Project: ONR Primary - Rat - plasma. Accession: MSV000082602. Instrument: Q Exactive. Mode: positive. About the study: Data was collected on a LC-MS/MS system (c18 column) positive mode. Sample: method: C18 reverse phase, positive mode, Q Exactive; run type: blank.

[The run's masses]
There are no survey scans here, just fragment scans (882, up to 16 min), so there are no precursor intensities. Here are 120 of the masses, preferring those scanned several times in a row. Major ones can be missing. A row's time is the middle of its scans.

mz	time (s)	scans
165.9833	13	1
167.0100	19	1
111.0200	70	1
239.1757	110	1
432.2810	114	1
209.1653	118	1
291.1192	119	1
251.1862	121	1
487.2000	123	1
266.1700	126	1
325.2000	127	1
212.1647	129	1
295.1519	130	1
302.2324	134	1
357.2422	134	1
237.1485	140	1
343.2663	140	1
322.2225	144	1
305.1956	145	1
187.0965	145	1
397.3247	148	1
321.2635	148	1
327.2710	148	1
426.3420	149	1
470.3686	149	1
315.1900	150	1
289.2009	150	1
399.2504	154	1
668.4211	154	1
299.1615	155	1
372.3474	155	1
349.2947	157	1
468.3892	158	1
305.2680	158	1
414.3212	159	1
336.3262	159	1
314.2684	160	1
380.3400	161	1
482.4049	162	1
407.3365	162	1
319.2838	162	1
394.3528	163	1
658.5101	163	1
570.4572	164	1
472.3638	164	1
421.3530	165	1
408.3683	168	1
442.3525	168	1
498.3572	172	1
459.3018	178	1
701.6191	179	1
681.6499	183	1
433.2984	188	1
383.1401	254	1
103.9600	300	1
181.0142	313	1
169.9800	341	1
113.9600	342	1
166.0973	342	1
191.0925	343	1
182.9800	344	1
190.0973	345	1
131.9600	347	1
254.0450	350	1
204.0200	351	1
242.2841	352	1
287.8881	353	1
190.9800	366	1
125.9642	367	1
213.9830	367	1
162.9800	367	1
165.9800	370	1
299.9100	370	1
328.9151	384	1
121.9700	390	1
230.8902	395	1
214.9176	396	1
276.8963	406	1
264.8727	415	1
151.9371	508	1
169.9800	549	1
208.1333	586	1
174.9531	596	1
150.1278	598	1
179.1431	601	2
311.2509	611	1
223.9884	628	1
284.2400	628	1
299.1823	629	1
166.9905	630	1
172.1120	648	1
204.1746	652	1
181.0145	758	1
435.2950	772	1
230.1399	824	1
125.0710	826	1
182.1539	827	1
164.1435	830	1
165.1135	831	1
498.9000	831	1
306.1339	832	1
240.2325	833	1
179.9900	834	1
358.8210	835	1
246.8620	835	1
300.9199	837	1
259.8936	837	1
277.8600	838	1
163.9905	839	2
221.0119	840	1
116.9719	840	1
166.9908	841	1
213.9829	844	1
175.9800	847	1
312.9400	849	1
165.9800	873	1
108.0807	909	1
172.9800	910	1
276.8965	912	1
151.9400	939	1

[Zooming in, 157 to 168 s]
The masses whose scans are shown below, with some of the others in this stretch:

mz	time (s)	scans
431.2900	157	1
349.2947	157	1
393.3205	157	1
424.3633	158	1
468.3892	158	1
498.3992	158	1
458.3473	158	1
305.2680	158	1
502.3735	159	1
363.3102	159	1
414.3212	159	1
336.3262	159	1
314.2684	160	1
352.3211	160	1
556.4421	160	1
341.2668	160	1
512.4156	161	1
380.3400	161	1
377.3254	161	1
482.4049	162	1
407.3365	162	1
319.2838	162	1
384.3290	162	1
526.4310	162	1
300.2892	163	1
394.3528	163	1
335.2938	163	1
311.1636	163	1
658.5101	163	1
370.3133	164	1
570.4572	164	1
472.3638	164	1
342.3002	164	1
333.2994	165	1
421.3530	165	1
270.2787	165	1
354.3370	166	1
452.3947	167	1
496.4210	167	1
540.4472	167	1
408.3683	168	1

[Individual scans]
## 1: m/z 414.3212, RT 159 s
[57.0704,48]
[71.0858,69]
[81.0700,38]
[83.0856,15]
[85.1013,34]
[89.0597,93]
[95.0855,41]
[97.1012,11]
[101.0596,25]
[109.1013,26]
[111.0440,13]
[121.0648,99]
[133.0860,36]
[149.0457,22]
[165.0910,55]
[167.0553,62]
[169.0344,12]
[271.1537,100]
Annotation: Likely formula C23H40O5 ([M+NH4]+, ion C23H44NO5+).
Peak formulas, by exact mass:
271.1537 C14H23O5+ loss of C9H21N
165.0910 C10H13O2+
121.0648 C8H9O+
111.0440 C6H7O2+
109.1013 C8H13+
101.0596 C5H9O2+
97.1012 C7H13+
95.0855 C7H11+
85.1013 C6H13+
83.0856 C6H11+
81.0700 C6H9+
71.0858 C5H11+
57.0704 C4H9+

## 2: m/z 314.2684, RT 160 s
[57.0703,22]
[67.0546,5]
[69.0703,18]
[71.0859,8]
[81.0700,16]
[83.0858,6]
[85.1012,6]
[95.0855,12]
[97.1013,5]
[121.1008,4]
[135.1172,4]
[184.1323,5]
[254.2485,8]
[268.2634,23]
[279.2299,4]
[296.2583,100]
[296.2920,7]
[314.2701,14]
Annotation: Likely formula C18H35NO3 ([M+H]+, ion C18H36NO3+).
Peak formulas, by exact mass:
314.2701 precursor
296.2583 C18H34NO2+ loss of H2O
268.2634 C17H34NO+ loss of CH2O2
254.2485 C16H32NO+ loss of C2H4O2
184.1323 C10H18NO2+ loss of C8H18O
135.1172 C10H15+
121.1008 C9H13+
97.1013 C7H13+
95.0855 C7H11+
85.1012 C6H13+
83.0858 C6H11+
81.0700 C6H9+
71.0859 C5H11+
69.0703 C5H9+
67.0546 C5H7+
57.0703 C4H9+

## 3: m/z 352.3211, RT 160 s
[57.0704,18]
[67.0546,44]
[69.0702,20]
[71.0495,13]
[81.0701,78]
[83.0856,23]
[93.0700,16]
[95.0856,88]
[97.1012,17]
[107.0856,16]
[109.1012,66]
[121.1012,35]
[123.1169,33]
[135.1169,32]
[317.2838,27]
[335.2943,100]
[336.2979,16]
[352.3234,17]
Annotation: Tentatively the lipid FA 22:3 (C22H38O2, [M+NH4]+).
Peak formulas, by exact mass:
352.3234 precursor
335.2943 C22H39O2+ loss of NH3
317.2838 C22H37O+ loss of H2O + NH3
135.1169 C10H15+
123.1169 C9H15+
121.1012 C9H13+
109.1012 C8H13+
107.0856 C8H11+
97.1012 C7H13+
95.0856 C7H11+
93.0700 C7H9+
83.0856 C6H11+
81.0701 C6H9+
71.0495 C4H7O+
69.0702 C5H9+
67.0546 C5H7+
57.0704 C4H9+

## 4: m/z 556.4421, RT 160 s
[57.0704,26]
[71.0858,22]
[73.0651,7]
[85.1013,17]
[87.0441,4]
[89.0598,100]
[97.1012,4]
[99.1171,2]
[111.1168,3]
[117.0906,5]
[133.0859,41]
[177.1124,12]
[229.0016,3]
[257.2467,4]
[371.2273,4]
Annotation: [M+NH4]+ of C28H58O9; probably Octaethylene glycol monododecyl ether, CCCCCCCCCCCCOCCOCCOCCOCCOCCOCCOCCOCCO or a near isomer.
Peak formulas, by exact mass:
177.1124 C8H17O4+
133.0859 C6H13O3+
117.0906 C6H13O2+
97.1012 C7H13+
89.0598 C4H9O2+
85.1013 C6H13+
73.0651 C4H9O+
71.0858 C5H11+
57.0704 C4H9+

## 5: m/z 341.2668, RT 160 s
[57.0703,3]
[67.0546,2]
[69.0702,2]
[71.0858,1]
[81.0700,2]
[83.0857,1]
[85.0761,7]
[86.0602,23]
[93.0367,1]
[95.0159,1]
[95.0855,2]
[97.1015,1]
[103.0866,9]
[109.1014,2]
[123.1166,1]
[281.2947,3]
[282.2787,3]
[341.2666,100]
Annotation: Composition C18H38NaO4+; not identified further. Another ion of the same compound would help confirm this.

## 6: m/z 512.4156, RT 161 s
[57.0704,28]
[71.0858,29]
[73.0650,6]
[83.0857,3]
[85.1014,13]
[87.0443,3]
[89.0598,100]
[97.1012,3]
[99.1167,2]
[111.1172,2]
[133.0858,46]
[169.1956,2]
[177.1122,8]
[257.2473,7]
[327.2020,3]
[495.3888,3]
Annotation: Tentatively Dodecylheptaglycol, CCCCCCCCCCCCOCCOCCOCCOCCOCCOCCOCCO or a related isomer (C26H54O8, [M+NH4]+). Class: Organooxygen compounds.
Peak formulas, by exact mass:
257.2473 C16H33O2+
177.1122 C8H17O4+
133.0858 C6H13O3+
89.0598 C4H9O2+
85.1014 C6H13+
73.0650 C4H9O+
71.0858 C5H11+
57.0704 C4H9+

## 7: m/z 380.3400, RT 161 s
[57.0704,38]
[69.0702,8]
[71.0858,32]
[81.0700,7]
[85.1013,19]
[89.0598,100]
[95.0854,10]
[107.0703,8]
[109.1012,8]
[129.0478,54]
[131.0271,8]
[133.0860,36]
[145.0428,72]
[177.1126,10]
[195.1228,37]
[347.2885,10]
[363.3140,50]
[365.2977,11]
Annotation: Neutral losses: NH3 to 363.3140. By mass alone: 109.1012 C8H13+, 107.0703 C4H11O3+, 95.0854 C7H11+, 89.0598 C4H9O2+, 85.1013 C6H13+, 81.0700 C6H9+, 71.0858 C5H11+, 69.0702 C5H9+, 57.0704 C4H9+. Often a marker: 89.0598 (polyethylene glycol unit); isomers are possible.

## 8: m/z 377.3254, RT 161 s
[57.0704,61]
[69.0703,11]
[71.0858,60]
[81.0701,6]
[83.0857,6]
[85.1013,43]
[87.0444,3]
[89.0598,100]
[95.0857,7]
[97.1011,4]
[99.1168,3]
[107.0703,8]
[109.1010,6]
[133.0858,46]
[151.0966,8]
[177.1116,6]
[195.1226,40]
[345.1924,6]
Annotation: Tentatively 2-[2-[2-(2-tridecoxyethoxy)ethoxy]ethoxy]ethanol, CCCCCCCCCCCCCOCCOCCOCCOCCO or a related isomer (C21H44O5, [M+H]+).
Chance of each structure for C21H44O5 [M+H]+:
2-[2-[2-(2-tridecoxyethoxy)ethoxy]ethoxy]ethanol, CCCCCCCCCCCCCOCCOCCOCCOCCO: 47%
something else: 53%
Peak formulas, by exact mass:
195.1226 C8H19O5+ loss of C13H26
151.0966 C6H15O4+
109.1010 C8H13+
107.0703 C4H11O3+
95.0857 C7H11+
85.1013 C6H13+
83.0857 C6H11+
81.0701 C6H9+
71.0858 C5H11+
69.0703 C5H9+
57.0704 C4H9+

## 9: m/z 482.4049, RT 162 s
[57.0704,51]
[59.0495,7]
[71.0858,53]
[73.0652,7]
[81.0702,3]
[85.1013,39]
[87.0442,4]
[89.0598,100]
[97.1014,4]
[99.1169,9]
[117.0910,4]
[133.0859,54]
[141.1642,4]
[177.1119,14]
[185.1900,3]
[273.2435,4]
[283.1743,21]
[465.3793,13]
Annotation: Likely formula C25H52O7 ([M+NH4]+, ion C25H56NO7+).
Peak formulas, by exact mass:
465.3793 C25H53O7+ loss of NH3
283.1743 C12H27O7+ loss of C13H29N
117.0910 C6H13O2+
99.1169 C7H15+
85.1013 C6H13+
73.0652 C4H9O+
71.0858 C5H11+
59.0495 C3H7O+
57.0704 C4H9+

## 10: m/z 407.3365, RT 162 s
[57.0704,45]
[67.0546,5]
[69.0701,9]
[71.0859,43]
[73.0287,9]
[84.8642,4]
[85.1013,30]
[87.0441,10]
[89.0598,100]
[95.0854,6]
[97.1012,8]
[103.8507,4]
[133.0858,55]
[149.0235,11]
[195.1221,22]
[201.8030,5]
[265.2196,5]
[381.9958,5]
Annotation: C22H46O6, [M+H]+: Laureth-5 or an isomer (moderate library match). CCCCCCCCCCCCOCCOCCOCCOCCOCCO Chain, branch and double-bond positions are not determined.
Peak formulas, by exact mass:
195.1221 C8H19O5+
97.1012 C7H13+
87.0441 C4H7O2+
85.1013 C6H13+
71.0859 C5H11+
69.0701 C5H9+
57.0704 C4H9+

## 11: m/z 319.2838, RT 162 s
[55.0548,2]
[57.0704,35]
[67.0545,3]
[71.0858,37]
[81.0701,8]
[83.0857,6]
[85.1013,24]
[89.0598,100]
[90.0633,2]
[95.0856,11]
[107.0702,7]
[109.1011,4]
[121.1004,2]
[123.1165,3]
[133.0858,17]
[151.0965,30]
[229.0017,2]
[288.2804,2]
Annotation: Level 2: Triethylene Glycol Monododecyl Ether | C18H38O4 | [M+H]+ | C(CC)CCCCCCCCCOCCOCCOCCO The spectrum does not place double bonds or branches.
Peak formulas, by exact mass:
151.0965 C6H15O4+ loss of C12H24
107.0702 C4H11O3+
85.1013 C6H13+
71.0858 C5H11+
57.0704 C4H9+

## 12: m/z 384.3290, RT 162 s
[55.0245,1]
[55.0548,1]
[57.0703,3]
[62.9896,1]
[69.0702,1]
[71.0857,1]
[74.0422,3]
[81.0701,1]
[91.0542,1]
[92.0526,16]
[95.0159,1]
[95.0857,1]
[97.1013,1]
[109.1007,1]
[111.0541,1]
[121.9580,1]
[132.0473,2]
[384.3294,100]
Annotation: By mass alone: 109.1007 C8H13+, 95.0857 C7H11+, 81.0701 C6H9+, 69.0702 C5H9+, 57.0703 C4H9+. Candidate ion formulas, none certain: C23H46NOS+ 0.18.

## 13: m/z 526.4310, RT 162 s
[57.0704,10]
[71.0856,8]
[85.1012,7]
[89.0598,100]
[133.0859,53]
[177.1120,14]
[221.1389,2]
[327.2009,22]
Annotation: Likely formula C27H56O8 ([M+NH4]+, ion C27H60NO8+). Class: Organooxygen compounds.
Chance of each structure for C27H56O8 [M+NH4]+:
CCCCCCCCCCCCCOCCOCCOCCOCCOCCOCCOCCO: 19%
CCCCCCCCCCCC(C)OCCOCCOCCOCCOCCOCCOCCO (in silico): 10%
something else: 71%
Peak formulas, by exact mass:
327.2009 C14H31O8+ loss of C13H29N
85.1012 C6H13+
71.0856 C5H11+
57.0704 C4H9+

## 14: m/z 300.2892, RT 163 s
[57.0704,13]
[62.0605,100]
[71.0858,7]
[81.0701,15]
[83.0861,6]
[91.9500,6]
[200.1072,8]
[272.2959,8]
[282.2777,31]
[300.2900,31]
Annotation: [M+H]+ of NAE 16:0, C18H37NO2 (rule-based lipid annotation). Branching and the place of the chain on the backbone are not determined.
Peak formulas, by exact mass:
300.2900 precursor
282.2777 C18H36NO+ loss of H2O
272.2959 C17H38NO+ loss of CO
83.0861 C6H11+
81.0701 C6H9+
71.0858 C5H11+
62.0605 C2H8NO+
57.0704 C4H9+

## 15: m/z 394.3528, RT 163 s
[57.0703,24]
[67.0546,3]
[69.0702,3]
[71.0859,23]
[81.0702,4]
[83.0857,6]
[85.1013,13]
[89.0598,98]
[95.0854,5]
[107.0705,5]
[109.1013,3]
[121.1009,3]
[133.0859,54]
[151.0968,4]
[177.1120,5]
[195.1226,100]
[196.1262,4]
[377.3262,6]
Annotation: Comes out with scan 8, and the two masses fit one molecule, C21H44O5, as [M+H]+ there and [M+NH4]+ here. That would make the ion C21H48NO5+.
Peak formulas, by exact mass:
377.3262 C21H45O5+ loss of NH3
195.1226 C8H19O5+ loss of C13H29N
151.0968 C6H15O4+
107.0705 C4H11O3+
95.0854 C7H11+
85.1013 C6H13+
83.0857 C6H11+
81.0702 C6H9+
71.0859 C5H11+
57.0703 C4H9+

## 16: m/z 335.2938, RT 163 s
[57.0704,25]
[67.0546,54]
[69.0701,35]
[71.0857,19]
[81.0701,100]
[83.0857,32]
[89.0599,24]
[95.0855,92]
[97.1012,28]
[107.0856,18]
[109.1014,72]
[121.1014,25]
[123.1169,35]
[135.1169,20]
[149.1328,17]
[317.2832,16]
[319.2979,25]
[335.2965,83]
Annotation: Appears at about the same time as scan 3, and the two masses fit one molecule, C22H38O2, as [M+NH4]+ there and [M+H]+ here. So this ion is probably C22H39O2+.
Peak formulas, by exact mass:
335.2965 precursor
317.2832 C22H37O+ loss of H2O
149.1328 C11H17+ loss of C11H22O2
135.1169 C10H15+
123.1169 C9H15+
121.1014 C9H13+
109.1014 C8H13+
107.0856 C8H11+
97.1012 C7H13+
95.0855 C7H11+
83.0857 C6H11+
81.0701 C6H9+
71.0857 C5H11+
69.0701 C5H9+
67.0546 C5H7+
57.0704 C4H9+

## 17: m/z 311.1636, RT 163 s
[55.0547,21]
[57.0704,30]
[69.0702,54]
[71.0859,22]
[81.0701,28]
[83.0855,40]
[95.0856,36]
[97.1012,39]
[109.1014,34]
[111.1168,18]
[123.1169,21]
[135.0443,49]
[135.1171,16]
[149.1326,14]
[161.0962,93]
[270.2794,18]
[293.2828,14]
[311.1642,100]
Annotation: [M+H]+ of C20H22O3; best candidate, uncertain: Avobenzone, COc1ccc(C(=O)CC(=O)c2ccc(C(C)(C)C)cc2)cc1.
Chance of each structure for C20H22O3 [M+H]+:
Avobenzone, COc1ccc(C(=O)CC(=O)c2ccc(C(C)(C)C)cc2)cc1: 58%
something else: 42%
Peak formulas, by exact mass:
311.1642 precursor
161.0962 C11H13O+ loss of C9H10O2
149.1326 C11H17+ loss of C9H6O3
135.1171 C10H15+ loss of C10H8O3
135.0443 C8H7O2+ loss of C12H16O
123.1169 C9H15+ loss of C11H8O3
111.1168 C8H15+
109.1014 C8H13+
97.1012 C7H13+
95.0856 C7H11+
83.0855 C6H11+
81.0701 C6H9+
71.0859 C5H11+
69.0702 C5H9+
57.0704 C4H9+
55.0547 C4H7+

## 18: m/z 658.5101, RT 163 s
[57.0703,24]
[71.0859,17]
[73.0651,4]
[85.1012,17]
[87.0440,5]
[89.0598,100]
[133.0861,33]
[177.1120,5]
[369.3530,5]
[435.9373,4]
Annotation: Tentatively C13-Alcohol-10-ethoxylate, CCCCCCCCCCCCCOCCOCCOCCOCCOCCOCCOCCOCCOCCOCCO or a related isomer (C33H68O11, [M+NH4]+). Class: Organooxygen compounds.
Chance of each structure for C33H68O11 [M+NH4]+:
C13-Alcohol-10-ethoxylate, CCCCCCCCCCCCCOCCOCCOCCOCCOCCOCCOCCOCCOCCOCCO: 38%
CC(C)CCCCCCCCCCOCCOCCOCCOCCOCCOCCOCCOCCOCCOCCO: 4%
something else: 58%
Peak formulas, by exact mass:
177.1120 C8H17O4+
133.0861 C6H13O3+
89.0598 C4H9O2+
87.0440 C4H7O2+
85.1012 C6H13+
73.0651 C4H9O+
71.0859 C5H11+
57.0703 C4H9+

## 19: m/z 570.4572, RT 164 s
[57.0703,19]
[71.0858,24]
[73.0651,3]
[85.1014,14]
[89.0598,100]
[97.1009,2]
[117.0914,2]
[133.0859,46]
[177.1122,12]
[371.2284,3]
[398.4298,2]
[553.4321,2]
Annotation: Tentatively CCCCCCCCCCCCCOCCOCCOCCOCCOCCOCCOCCOCCO or a related isomer (C29H60O9, [M+NH4]+).
Chance of each structure for C29H60O9 [M+NH4]+:
CCCCCCCCCCCCCOCCOCCOCCOCCOCCOCCOCCOCCO: 41%
CC(C)CCCCCCCCCCOCCOCCOCCOCCOCCOCCOCCOCCO: 10%
something else: 49%
Peak formulas, by exact mass:
177.1122 C8H17O4+
133.0859 C6H13O3+
89.0598 C4H9O2+
85.1014 C6H13+
71.0858 C5H11+
57.0703 C4H9+

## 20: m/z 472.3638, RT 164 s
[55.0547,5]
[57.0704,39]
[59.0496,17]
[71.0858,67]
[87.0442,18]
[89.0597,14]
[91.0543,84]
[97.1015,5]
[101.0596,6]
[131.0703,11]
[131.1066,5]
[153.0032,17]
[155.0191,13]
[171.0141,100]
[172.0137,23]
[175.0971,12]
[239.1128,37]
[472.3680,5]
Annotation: By mass alone: 91.0543 C7H7+, 89.0597 C4H9O2+, 87.0442 C4H7O2+, 71.0858 C5H11+, 59.0496 C3H7O+, 57.0704 C4H9+. Often a marker: 91.0543 (benzyl or tropylium); isomers are possible.

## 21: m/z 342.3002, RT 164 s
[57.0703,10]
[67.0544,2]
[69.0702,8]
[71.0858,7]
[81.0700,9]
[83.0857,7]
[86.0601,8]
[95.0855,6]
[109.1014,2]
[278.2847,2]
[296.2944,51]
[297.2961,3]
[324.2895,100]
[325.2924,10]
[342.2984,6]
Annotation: Likely formula C20H39NO3 ([M+H]+, ion C20H40NO3+).
Peak formulas, by exact mass:
342.2984 precursor
324.2895 C20H38NO2+ loss of H2O
296.2944 C19H38NO+ loss of CH2O2
95.0855 C7H11+
86.0601 C4H8NO+
83.0857 C6H11+
81.0700 C6H9+
71.0858 C5H11+
69.0702 C5H9+
57.0703 C4H9+

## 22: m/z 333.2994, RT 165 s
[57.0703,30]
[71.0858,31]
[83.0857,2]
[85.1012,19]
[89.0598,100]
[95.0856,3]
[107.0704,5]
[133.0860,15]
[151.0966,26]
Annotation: Tentatively 2-[2-(2-tridecoxyethoxy)ethoxy]ethanol, CCCCCCCCCCCCCOCCOCCOCCO or a related isomer (C19H40O4, [M+H]+). Class: Organooxygen compounds.
Peak formulas, by exact mass:
151.0966 C6H15O4+ loss of C13H26
107.0704 C4H11O3+
85.1012 C6H13+
71.0858 C5H11+
57.0703 C4H9+

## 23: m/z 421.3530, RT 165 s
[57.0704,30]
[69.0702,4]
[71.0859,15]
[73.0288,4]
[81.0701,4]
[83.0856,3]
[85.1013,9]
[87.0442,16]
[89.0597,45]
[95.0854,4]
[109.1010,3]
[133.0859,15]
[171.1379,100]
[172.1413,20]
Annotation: Likely formula C23H48O6 ([M+H]+, ion C23H49O6+).
Chance of each structure for C23H48O6 [M+H]+:
2-[2-[2-[2-(2-tridecoxyethoxy)ethoxy]ethoxy]ethoxy]ethanol, CCCCCCCCCCCCCOCCOCCOCCOCCOCCO: 26%
something else: 74%
Peak formulas, by exact mass:
171.1379 C10H19O2+
95.0854 C7H11+
87.0442 C4H7O2+
85.1013 C6H13+
73.0288 C3H5O2+
71.0859 C5H11+
69.0702 C5H9+
57.0704 C4H9+

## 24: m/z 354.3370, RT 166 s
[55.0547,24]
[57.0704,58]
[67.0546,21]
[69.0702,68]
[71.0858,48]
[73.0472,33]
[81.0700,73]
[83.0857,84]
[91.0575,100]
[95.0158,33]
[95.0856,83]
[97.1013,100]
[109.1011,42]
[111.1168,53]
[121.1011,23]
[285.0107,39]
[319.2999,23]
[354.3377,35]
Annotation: Ion formula probably C22H44NO2+.
Peak formulas, by exact mass:
354.3377 precursor
319.2999 C22H39O+ loss of H2O + NH3
121.1011 C9H13+
111.1168 C8H15+
109.1011 C8H13+
97.1013 C7H13+
95.0856 C7H11+
83.0857 C6H11+
81.0700 C6H9+
71.0858 C5H11+
69.0702 C5H9+
67.0546 C5H7+
57.0704 C4H9+
55.0547 C4H7+

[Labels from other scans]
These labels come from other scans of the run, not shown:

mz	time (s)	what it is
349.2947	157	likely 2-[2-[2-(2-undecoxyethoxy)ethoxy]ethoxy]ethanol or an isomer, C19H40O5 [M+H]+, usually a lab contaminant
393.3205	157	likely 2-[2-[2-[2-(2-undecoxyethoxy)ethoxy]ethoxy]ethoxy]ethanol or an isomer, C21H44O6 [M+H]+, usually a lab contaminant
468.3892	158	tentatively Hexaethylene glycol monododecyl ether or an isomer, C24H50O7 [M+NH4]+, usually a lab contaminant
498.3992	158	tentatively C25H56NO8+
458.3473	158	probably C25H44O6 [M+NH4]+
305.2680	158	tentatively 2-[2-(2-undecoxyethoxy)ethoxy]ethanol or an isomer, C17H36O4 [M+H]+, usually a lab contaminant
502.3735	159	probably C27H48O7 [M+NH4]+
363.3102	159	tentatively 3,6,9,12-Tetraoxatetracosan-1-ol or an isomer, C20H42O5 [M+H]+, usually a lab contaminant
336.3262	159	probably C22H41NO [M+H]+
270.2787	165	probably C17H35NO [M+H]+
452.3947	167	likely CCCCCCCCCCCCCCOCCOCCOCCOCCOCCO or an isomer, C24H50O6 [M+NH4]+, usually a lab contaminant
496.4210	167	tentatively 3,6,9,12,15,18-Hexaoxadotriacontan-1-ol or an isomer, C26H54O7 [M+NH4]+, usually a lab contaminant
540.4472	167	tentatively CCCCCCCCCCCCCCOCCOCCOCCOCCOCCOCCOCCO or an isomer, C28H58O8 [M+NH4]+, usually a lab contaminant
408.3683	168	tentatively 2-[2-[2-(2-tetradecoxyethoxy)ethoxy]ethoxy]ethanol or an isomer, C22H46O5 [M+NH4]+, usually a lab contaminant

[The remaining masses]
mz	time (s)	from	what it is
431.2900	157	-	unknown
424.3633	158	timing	probably [M+NH4]+ of the molecule that gives 407.3365 (tentatively Laureth-5 or an isomer), usually a lab contaminant
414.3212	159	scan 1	probably C23H40O5 [M+NH4]+
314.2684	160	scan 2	probably C18H35NO3 [M+H]+
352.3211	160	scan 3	tentatively FA 22:3, C22H38O2 [M+NH4]+
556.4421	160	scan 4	likely Octaethylene glycol monododecyl ether or an isomer, C28H58O9 [M+NH4]+, usually a lab contaminant
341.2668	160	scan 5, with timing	probably [M+Na]+ of the molecule that gives 319.2838 (putatively Triethylene Glycol Monododecyl Ether or an isomer), usually a lab contaminant
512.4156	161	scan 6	tentatively Dodecylheptaglycol or an isomer, C26H54O8 [M+NH4]+, usually a lab contaminant
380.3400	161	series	probably a PEG-type polymer or detergent, in a series 44.026 Da apart in neutral mass
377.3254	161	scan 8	tentatively 2-[2-[2-(2-tridecoxyethoxy)ethoxy]ethoxy]ethanol or an isomer, C21H44O5 [M+H]+, usually a lab contaminant
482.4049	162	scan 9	probably C25H52O7 [M+NH4]+
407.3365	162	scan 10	tentatively Laureth-5 or an isomer, C22H46O6 [M+H]+, usually a lab contaminant
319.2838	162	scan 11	putatively Triethylene Glycol Monododecyl Ether or an isomer, C18H38O4 [M+H]+, usually a lab contaminant
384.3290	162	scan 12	unknown
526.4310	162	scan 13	probably C27H56O8 [M+NH4]+
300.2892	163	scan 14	NAE 16:0, C18H37NO2 [M+H]+
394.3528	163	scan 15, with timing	probably [M+NH4]+ of the molecule that gives 377.3254 (C21H44O5), usually a lab contaminant
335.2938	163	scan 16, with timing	probably [M+H]+ of the molecule that gives 352.3211 (tentatively FA 22:3)
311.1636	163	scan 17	tentatively Avobenzone, C20H22O3 [M+H]+
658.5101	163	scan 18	tentatively C13-Alcohol-10-ethoxylate or an isomer, C33H68O11 [M+NH4]+, usually a lab contaminant
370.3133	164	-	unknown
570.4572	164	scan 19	tentatively CCCCCCCCCCCCCOCCOCCOCCOCCOCCOCCOCCOCCO or an isomer, C29H60O9 [M+NH4]+, usually a lab contaminant
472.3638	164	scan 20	unknown
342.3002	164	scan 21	probably C20H39NO3 [M+H]+
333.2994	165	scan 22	tentatively 2-[2-(2-tridecoxyethoxy)ethoxy]ethanol or an isomer, C19H40O4 [M+H]+, usually a lab contaminant
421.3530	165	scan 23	probably C23H48O6 [M+H]+
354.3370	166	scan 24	tentatively C22H44NO2+

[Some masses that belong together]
- At 160 s, 2 masses probably come from one molecule, tentatively FA 22:3 (C22H38O2): 352.3211 [M+NH4]+ and 335.2938 [M+H]+.
- At 161 s, 2 masses probably come from one molecule, tentatively 2-[2-[2-(2-tridecoxyethoxy)ethoxy]ethoxy]ethanol or an isomer (C21H44O5), usually a lab contaminant: 377.3254 [M+H]+ and 394.3528 [M+NH4]+.
- At 162 s, 2 masses probably come from one molecule, tentatively Laureth-5 or an isomer (C22H46O6), usually a lab contaminant: 407.3365 [M+H]+ and 424.3633 [M+NH4]+.
- At 162 s, 2 masses probably come from one molecule, putatively Triethylene Glycol Monododecyl Ether or an isomer (C18H38O4), usually a lab contaminant: 319.2838 [M+H]+ and 341.2668 [M+Na]+.